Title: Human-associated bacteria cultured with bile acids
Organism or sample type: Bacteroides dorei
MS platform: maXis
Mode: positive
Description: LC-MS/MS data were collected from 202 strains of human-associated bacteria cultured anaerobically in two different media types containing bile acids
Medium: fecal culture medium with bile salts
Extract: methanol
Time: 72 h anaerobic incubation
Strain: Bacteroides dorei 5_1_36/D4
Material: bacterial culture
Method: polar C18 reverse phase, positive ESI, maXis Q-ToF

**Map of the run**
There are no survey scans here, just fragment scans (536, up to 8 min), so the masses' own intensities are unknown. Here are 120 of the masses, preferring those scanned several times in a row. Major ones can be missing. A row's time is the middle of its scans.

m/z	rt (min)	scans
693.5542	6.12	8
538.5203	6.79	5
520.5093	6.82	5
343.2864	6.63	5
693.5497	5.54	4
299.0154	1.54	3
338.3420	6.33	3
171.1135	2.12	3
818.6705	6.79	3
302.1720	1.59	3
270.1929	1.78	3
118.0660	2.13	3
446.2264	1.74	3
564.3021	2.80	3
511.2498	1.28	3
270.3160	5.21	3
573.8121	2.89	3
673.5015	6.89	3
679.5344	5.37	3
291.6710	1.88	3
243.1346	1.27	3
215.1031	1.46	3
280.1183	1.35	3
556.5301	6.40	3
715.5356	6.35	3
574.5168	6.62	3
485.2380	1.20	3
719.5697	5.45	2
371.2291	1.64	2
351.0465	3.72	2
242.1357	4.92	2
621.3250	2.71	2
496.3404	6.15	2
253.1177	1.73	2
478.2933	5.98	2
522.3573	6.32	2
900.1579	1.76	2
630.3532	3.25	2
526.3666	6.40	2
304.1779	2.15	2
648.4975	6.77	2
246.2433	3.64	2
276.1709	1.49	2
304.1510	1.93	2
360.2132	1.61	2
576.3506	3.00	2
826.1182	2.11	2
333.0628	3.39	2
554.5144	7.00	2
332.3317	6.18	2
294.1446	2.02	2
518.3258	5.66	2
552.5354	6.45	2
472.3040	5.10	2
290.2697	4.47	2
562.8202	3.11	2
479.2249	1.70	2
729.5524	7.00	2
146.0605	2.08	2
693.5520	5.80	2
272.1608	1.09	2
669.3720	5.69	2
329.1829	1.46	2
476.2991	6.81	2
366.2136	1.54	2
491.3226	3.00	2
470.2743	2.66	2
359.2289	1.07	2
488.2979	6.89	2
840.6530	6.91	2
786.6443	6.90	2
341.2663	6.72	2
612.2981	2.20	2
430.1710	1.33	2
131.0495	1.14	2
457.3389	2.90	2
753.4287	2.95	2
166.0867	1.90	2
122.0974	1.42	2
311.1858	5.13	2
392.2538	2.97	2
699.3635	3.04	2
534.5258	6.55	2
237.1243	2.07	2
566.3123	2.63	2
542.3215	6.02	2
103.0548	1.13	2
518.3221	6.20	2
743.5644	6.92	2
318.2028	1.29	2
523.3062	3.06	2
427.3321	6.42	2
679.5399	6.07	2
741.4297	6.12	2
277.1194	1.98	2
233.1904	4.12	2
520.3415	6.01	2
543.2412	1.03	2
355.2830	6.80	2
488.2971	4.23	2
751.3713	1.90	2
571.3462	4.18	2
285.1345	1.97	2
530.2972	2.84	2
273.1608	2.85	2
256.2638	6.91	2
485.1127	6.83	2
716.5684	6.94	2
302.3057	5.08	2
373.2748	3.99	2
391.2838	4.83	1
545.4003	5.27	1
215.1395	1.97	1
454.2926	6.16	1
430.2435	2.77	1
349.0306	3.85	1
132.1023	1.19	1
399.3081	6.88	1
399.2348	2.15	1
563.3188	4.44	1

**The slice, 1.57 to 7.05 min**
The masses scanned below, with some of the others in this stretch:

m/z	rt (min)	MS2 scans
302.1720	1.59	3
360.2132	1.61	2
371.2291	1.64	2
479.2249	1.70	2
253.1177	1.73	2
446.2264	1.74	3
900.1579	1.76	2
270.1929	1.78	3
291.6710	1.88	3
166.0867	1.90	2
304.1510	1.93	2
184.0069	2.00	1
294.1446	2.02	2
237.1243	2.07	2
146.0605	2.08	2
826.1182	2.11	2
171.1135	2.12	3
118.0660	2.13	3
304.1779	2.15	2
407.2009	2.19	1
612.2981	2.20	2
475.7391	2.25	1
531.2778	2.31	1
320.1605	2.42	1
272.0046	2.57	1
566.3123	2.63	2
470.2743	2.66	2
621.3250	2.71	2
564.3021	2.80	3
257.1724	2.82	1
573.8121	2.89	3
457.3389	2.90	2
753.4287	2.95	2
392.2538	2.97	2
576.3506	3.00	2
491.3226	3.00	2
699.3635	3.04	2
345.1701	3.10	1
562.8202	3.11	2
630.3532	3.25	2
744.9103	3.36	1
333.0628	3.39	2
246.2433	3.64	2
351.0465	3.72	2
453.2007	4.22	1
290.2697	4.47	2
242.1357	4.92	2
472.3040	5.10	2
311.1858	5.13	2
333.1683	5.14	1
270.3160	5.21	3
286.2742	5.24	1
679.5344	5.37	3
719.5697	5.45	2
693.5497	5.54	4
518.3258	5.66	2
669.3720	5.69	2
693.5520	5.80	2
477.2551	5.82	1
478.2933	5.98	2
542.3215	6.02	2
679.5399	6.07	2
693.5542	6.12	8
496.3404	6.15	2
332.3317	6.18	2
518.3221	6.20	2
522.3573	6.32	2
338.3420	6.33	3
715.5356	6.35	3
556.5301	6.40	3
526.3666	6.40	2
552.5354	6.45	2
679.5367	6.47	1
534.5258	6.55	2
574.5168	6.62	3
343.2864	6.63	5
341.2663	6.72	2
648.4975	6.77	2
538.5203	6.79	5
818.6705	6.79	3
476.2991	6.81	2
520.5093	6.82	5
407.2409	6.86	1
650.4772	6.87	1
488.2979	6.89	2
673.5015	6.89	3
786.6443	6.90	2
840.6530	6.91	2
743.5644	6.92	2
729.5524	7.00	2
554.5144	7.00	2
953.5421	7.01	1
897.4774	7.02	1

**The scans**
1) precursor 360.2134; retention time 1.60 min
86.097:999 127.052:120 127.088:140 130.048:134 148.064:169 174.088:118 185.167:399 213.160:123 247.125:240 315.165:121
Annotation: The ion is C16H30N3O6+.

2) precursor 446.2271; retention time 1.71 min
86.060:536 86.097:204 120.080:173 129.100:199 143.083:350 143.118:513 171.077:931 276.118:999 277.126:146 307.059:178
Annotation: Tentative composition C18H32N5O8+. A better scan would help confirm this.
Peak formulas, by exact mass: 86.060: C4H8NO+; 86.097: C5H12N+; 143.083: C6H11N2O2+; 143.118: C7H15N2O+; 171.077: C7H11N2O3+

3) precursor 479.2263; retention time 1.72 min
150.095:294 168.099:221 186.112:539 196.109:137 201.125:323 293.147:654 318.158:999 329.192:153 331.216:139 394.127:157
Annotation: Formula: undetermined. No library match.

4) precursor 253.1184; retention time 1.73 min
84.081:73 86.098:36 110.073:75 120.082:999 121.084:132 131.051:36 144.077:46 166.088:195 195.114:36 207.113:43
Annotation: [M+H]+ of C12H16N2O4; a weak lead is Ser-phe, NC(CO)C(=O)NC(Cc1ccccc1)C(=O)O or something close to it. Class: Carboxylic acids and derivatives.
Peak formulas, by exact mass: 84.081: C5H10N+; 120.082: C8H10N+; 166.088: C9H12NO2+ loss of C3H5NO2; 207.113: C11H15N2O2+ loss of CH2O2

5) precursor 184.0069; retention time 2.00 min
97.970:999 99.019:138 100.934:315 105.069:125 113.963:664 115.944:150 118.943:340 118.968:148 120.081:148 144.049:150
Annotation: Mass differences fit C5H8 to 115.944. Formula: undetermined. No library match.

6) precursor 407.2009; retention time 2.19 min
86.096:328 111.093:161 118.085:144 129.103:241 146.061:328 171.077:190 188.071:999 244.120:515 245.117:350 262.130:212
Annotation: Fragments with one fitting formula: 171.077 C7H11N2O3+, 129.103 C6H13N2O+, 111.093 C6H11N2+, 86.096 C5H12N+. Formula: undetermined. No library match.

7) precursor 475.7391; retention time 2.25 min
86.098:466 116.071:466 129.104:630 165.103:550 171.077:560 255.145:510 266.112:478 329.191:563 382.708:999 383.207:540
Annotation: Fragments with one fitting formula: 171.077 C7H11N2O3+, 116.071 C5H10NO2+. Formula: undetermined. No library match.

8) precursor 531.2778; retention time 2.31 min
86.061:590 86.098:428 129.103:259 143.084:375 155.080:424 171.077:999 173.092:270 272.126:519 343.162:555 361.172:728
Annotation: C22H39N6O9+; most likely C22H38N6O9 as [M+H]+. No structure assigned. Class: Carboxylic acids and derivatives.
Peak formulas, by exact mass: 86.061: C4H8NO+; 86.098: C5H12N+; 129.103: C6H13N2O+; 155.080: C5H9N5O+•; 171.077: C7H11N2O3+; 272.126: C11H18N3O5+; 343.162: C14H23N4O6+; 361.172: C14H25N4O7+

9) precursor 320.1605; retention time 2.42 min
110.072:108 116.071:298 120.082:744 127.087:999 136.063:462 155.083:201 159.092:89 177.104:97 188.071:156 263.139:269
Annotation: C16H22N3O4+; most likely C16H21N3O4 as [M+H]+. No structure assigned.
Peak formulas, by exact mass: 110.072: C5H8N3+; 116.071: C5H10NO2+; 120.082: C8H10N+; 127.087: C6H11N2O+; 136.063: C7H8N2O+•; 155.083: C7H11N2O2+; 159.092: C10H11N2+; 188.071: C11H10NO2+; 263.139: C14H19N2O3+ loss of C2H3NO
Structure candidates for C16H21N3O4 [M+H]+, most likely first: Gly-Phe-Pro, NCC(=O)NC(Cc1ccccc1)C(=O)N1CCCC1C(=O)O 0.11; Gly-Pro-Phe, NCC(=O)N1CCCC1C(=O)NC(Cc1ccccc1)C(=O)O 0.05; other 0.84

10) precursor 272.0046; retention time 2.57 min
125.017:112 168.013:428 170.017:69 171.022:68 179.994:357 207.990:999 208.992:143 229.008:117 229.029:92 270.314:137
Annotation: Tentative composition C10H10NO4S2+.
Peak formulas, by exact mass: 179.994: C8H6NS2+ loss of C2H4O4; 207.990: C9H6NOS2+ loss of CH2O2 + H2O
Structure candidates for C10H9NO4S2 [M+H]+, most likely first: 2-[(1,1-dioxo-1,2-benzothiazol-3-yl)sulfanyl]propanoic acid, CC(SC1=NS(=O)(=O)c2ccccc21)C(=O)O 0.22; other 0.78

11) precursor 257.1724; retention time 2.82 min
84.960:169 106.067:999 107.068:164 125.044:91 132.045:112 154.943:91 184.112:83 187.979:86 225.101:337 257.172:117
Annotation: Formula: undetermined. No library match.

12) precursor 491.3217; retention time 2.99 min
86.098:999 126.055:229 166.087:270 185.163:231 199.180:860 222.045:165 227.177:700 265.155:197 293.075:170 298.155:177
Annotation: Tentative composition C26H43N4O5+.

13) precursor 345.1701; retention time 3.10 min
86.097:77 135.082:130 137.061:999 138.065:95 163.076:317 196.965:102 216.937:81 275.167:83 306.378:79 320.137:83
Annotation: The ion is C20H25O5+.
Peak formulas, by exact mass: 137.061: C8H9O2+; 163.076: C10H11O2+
Structure candidates, most likely first: Secoisolariciresinol, COc1cc(CC(CO)C(CO)Cc2ccc(O)c(OC)c2)ccc1O as [M+H-H2O]+ 0.16; 3,4-Divanillyltetrahydrofuran, COc1cc(CC2COCC2Cc2ccc(O)c(OC)c2)ccc1O as [M+H]+ 0.10; other 0.74

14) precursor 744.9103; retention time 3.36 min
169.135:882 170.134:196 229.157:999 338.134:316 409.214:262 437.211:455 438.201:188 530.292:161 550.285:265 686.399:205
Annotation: Fragments with one fitting formula: 169.135 C9H17N2O+. Formula: undetermined. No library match.

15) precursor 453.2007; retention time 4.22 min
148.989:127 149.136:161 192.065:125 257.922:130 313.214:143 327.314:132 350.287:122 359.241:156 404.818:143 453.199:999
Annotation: Tentative composition C23H30N2NaO6+. Another ion of the same compound would help confirm this.

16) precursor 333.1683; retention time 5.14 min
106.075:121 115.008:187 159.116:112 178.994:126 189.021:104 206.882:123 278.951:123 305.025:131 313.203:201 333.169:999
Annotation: Tentative composition C17H26NaO5+. Another ion of the same compound would help confirm this. Some main peaks are unassigned, so the spectrum may be mixed.

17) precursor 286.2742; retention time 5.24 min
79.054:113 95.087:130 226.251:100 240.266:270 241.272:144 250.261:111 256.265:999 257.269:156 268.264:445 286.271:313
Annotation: C17H36NO2+; most likely C17H35NO2 as [M+H]+. No structure assigned.
Peak formulas, by exact mass: 79.054: C6H7+; 95.087: C7H11+; 256.265: C16H34NO+ loss of CH2O; 268.264: C17H34NO+ loss of H2O

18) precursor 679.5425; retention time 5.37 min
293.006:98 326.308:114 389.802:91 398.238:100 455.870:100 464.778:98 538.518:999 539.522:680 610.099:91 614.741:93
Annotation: Formula: undetermined. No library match.

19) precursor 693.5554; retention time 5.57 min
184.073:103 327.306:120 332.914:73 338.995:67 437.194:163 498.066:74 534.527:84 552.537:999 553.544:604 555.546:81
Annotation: Tentative composition C37H78N2O7P+.
Peak formulas, by exact mass: 184.073: C5H15NO4P+; 327.306: C24H39+; 534.527: C35H68NO2+; 552.537: C35H70NO3+

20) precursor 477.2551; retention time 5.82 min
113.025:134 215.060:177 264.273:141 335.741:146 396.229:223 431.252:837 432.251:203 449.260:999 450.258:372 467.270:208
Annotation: Mass differences fit CH2O2 to 431.252. Formula: undetermined. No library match.

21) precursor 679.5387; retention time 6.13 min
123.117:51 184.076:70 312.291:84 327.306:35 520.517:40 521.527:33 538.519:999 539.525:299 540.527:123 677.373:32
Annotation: The ion is C36H76N2O7P+. Class: Organic phosphoric acids and derivatives.
Peak formulas, by exact mass: 123.117: C9H15+; 184.076: C12H10NO+; 312.291: C19H38NO2+; 538.519: C34H68NO3+

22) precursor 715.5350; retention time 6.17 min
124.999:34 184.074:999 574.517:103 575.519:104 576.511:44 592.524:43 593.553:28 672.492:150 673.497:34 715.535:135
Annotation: Tentative composition C37H77N2NaO7P+. Another ion of the same compound would help confirm this.
Peak formulas, by exact mass: 574.517: C35H69NNaO3+; 715.535: C37H77N2NaO7P+ (precursor)

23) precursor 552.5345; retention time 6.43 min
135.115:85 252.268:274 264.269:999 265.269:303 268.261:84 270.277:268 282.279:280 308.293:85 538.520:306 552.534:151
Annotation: Lipid: Cer 18:1;O2/17:0 (C35H69NO3, [M+H]+).
Peak formulas, by exact mass: 252.268: C17H34N+; 264.269: C18H34N+; 538.520: C34H68NO3+ loss of CH2; 552.534: C35H70NO3+ (precursor)

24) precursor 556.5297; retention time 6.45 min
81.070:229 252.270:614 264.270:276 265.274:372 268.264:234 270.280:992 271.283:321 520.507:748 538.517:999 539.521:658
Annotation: The ion is C34H70NO4+. A better scan would help confirm this.

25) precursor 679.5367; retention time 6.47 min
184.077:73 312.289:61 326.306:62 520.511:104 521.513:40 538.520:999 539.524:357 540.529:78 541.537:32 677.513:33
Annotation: The ion is C36H76N2O7P+. Class: Organic phosphoric acids and derivatives.
Peak formulas, by exact mass: 184.077: C12H10NO+; 326.306: C20H40NO2+; 520.511: C34H66NO2+; 538.520: C34H68NO3+

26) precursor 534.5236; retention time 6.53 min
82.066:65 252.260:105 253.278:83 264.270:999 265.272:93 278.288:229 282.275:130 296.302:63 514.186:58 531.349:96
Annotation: ceramide; Cer 18:1;O2/17:0; C35H69NO3; [M+H-H2O]+.
Peak formulas, by exact mass: 264.270: C18H34N+

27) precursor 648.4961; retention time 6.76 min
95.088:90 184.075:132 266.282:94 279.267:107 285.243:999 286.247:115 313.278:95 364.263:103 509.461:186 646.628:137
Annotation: C35H71NO7P+; most likely C35H70NO7P as [M+H]+. No structure assigned. Class: Glycerophospholipids.
Peak formulas, by exact mass: 184.075: C5H15NO4P+; 285.243: C17H33O3+; 364.263: C18H39NO4P+; 509.461: C32H61O4+

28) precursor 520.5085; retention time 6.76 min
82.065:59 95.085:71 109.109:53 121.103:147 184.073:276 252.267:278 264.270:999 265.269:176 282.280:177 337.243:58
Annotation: The ion is C34H66NO2+. Class: Sphingolipids.
Peak formulas, by exact mass: 82.065: C5H8N+; 95.085: C7H11+; 121.103: C9H13+; 264.270: C18H34N+; 282.280: C18H36NO+

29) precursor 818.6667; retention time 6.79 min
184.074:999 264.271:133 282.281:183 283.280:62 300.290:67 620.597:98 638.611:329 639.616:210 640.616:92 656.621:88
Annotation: Level 3: PC 38:0 | C46H92NO8P | [M+H]+.
Peak formulas, by exact mass: 184.074: C5H15NO4P+; 264.271: C18H34N+; 282.281: C18H36NO+; 300.290: C18H38NO2+; 620.597: C40H78NO3+; 638.611: C40H80NO4+; 656.621: C40H82NO5+

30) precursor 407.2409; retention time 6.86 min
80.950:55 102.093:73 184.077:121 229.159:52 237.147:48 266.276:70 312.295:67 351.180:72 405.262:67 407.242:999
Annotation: Mass differences fit C4H8 to 351.180. Fragments with one fitting formula: 102.093 C5H12NO+. Formula: undetermined. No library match.

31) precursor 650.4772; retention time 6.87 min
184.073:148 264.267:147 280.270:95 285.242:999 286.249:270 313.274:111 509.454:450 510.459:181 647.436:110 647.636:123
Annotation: Tentative composition C34H69NO8P+. Class: Glycerophospholipids.
Peak formulas, by exact mass: 285.242: C17H33O3+; 313.274: C19H37O3+

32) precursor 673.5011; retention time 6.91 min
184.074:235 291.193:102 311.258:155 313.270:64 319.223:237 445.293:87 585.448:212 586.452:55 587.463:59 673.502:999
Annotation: Formula: undetermined. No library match.

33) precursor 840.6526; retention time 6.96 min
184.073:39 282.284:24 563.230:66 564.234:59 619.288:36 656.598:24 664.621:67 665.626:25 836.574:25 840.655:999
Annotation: Fragments are those of a phosphatidylcholine. Mass fits PC 40:3, C48H90NO8P, as [M+H]+.
Peak formulas, by exact mass: 184.073: C5H15NO4P+; 840.655: C48H91NO8P+ (precursor)

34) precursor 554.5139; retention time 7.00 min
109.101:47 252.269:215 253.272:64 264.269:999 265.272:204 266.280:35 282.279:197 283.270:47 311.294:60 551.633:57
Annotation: C34H68NO4+; most likely C34H67NO4 as [M+H]+. No structure assigned.
Peak formulas, by exact mass: 109.101: C8H13+; 252.269: C17H34N+; 264.269: C18H34N+; 282.279: C18H36NO+

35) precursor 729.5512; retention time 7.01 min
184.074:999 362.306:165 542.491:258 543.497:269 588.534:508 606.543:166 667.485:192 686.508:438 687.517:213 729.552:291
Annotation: Tentative composition C38H79N2NaO7P+. Another ion of the same compound would help confirm this.
Peak formulas, by exact mass: 588.534: C36H71NNaO3+; 606.543: C36H73NNaO4+; 729.552: C38H79N2NaO7P+ (precursor)

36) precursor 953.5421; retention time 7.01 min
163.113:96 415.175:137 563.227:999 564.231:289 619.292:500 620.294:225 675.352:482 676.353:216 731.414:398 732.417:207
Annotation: Fragments with one fitting formula: 163.113 C11H15O+. Formula: undetermined. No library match.

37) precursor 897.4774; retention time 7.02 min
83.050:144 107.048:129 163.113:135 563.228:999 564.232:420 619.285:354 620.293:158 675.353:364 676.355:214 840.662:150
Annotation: Fragments with one fitting formula: 163.113 C11H15O+, 83.050 C5H7O+. Formula: undetermined. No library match.

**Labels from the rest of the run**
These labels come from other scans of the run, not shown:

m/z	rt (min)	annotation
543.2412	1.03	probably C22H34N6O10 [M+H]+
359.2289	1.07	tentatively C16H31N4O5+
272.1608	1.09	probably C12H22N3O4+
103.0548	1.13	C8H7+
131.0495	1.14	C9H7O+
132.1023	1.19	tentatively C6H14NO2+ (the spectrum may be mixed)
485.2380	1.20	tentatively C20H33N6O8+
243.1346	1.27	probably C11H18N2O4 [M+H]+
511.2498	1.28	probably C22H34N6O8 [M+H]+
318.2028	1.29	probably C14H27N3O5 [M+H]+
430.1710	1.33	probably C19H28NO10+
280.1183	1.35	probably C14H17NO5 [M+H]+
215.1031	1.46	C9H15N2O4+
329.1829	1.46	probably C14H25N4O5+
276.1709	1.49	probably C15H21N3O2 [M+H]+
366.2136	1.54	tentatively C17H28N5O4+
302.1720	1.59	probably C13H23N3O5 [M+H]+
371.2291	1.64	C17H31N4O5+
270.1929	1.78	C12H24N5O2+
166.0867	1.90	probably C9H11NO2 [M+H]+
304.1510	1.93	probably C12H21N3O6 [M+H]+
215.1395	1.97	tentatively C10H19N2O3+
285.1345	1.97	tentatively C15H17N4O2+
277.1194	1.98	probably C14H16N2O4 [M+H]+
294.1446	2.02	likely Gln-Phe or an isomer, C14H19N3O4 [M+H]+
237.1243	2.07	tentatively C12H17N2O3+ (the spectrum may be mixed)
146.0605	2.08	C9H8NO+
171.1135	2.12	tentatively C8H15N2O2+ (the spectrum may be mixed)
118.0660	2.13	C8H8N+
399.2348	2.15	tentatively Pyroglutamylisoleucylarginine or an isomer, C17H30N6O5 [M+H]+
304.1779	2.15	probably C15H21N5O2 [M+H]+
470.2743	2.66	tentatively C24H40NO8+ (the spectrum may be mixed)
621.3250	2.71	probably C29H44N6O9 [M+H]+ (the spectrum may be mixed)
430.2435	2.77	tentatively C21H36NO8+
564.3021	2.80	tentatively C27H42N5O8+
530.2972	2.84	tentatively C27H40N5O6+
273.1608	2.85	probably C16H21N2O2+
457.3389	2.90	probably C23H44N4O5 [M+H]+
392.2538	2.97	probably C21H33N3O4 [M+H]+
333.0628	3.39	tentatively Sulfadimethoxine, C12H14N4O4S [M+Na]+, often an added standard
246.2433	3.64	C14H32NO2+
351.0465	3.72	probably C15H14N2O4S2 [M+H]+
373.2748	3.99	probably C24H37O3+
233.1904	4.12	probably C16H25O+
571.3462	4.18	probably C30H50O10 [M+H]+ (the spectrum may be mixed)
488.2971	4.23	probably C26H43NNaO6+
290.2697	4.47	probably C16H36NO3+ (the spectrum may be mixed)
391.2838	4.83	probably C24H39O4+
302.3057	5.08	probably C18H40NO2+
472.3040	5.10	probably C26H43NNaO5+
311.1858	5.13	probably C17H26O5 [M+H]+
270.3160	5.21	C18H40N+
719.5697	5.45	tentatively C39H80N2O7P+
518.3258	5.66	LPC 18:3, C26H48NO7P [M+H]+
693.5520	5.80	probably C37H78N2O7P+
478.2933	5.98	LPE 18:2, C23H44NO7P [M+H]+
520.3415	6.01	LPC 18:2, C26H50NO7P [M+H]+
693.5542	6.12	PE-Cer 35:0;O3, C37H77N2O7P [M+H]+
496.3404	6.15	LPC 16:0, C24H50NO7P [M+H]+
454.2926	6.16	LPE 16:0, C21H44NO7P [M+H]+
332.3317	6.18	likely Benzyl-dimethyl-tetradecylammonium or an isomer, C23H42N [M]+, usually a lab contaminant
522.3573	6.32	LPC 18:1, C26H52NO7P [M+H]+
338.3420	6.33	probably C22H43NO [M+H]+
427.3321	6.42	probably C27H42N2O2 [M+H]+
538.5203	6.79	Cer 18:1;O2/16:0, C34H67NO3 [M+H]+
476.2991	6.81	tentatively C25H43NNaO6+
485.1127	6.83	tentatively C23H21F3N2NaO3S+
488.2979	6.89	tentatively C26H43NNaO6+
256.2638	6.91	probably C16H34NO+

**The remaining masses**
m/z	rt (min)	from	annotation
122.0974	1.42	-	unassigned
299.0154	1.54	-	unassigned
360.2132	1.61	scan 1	probably C16H30N3O6+
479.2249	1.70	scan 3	unassigned
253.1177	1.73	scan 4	tentatively Ser-phe or an isomer, C12H16N2O4 [M+H]+
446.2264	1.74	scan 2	tentatively C18H32N5O8+
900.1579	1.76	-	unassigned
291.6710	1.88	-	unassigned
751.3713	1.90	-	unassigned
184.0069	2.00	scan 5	unassigned
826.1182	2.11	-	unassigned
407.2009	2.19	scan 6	unassigned
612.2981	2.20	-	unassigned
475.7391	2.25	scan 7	unassigned
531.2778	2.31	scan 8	probably C22H38N6O9 [M+H]+
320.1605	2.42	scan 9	probably C16H21N3O4 [M+H]+
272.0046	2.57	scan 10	tentatively C10H10NO4S2+
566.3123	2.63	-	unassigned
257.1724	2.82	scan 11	unassigned
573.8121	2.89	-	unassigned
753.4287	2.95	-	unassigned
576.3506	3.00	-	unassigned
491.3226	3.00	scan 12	tentatively C26H43N4O5+
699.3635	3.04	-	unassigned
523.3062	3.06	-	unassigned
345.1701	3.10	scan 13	C20H25O5+
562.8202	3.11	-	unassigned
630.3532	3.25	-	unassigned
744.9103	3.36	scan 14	unassigned
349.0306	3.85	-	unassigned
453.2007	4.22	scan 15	tentatively C23H30N2NaO6+
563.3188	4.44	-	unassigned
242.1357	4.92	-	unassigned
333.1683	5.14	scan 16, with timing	probably [M+Na]+ of the molecule that gives 311.1858 (C17H26O5)
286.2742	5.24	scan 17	probably C17H35NO2 [M+H]+
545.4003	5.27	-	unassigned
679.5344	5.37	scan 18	unassigned
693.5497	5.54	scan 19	tentatively C37H78N2O7P+
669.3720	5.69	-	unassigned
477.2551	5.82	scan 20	unassigned
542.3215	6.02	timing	probably [M+Na]+ of the molecule that gives 520.3415 (LPC 18:2)
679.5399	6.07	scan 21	C36H76N2O7P+
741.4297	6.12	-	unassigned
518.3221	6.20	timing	probably [M+Na]+ of the molecule that gives 496.3404 (LPC 16:0)
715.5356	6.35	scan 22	tentatively C37H77N2NaO7P+
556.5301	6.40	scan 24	probably C34H70NO4+
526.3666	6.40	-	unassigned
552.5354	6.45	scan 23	Cer 18:1;O2/17:0, C35H69NO3 [M+H]+
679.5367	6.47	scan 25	C36H76N2O7P+
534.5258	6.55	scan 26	Cer 18:1;O2/17:0, C35H69NO3 [M+H-H2O]+
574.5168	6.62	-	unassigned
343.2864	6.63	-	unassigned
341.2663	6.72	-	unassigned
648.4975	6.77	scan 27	probably C35H70NO7P [M+H]+
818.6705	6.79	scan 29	PC 38:0, C46H92NO8P [M+H]+
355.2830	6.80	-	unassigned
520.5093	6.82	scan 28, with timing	probably [M+H-H2O]+ of the molecule that gives 538.5203 (Cer 18:1;O2/16:0)
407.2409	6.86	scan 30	unassigned
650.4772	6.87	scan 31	tentatively C34H69NO8P+
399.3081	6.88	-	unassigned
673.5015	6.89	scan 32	unassigned
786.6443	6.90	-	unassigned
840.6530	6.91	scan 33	PC 40:3, C48H90NO8P [M+H]+
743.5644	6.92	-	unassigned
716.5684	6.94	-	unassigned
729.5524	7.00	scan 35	tentatively C38H79N2NaO7P+
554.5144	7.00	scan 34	probably C34H67NO4 [M+H]+
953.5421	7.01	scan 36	unassigned
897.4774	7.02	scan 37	unassigned

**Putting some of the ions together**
- At 5.13 min, 2 masses probably come from one molecule, C17H26O5: 311.1858 [M+H]+ and 333.1683 [M+Na]+.
- At 6.01 min, 2 masses probably come from one molecule, LPC 18:2 (C26H50NO7P): 520.3415 [M+H]+ and 542.3215 [M+Na]+.
- At 6.15 min, 2 masses probably come from one molecule, LPC 16:0 (C24H50NO7P): 496.3404 [M+H]+ and 518.3221 [M+Na]+.
- At 6.79 min, 2 masses probably come from one molecule, Cer 18:1;O2/16:0 (C34H67NO3): 538.5203 [M+H]+ and 520.5093 [M+H-H2O]+.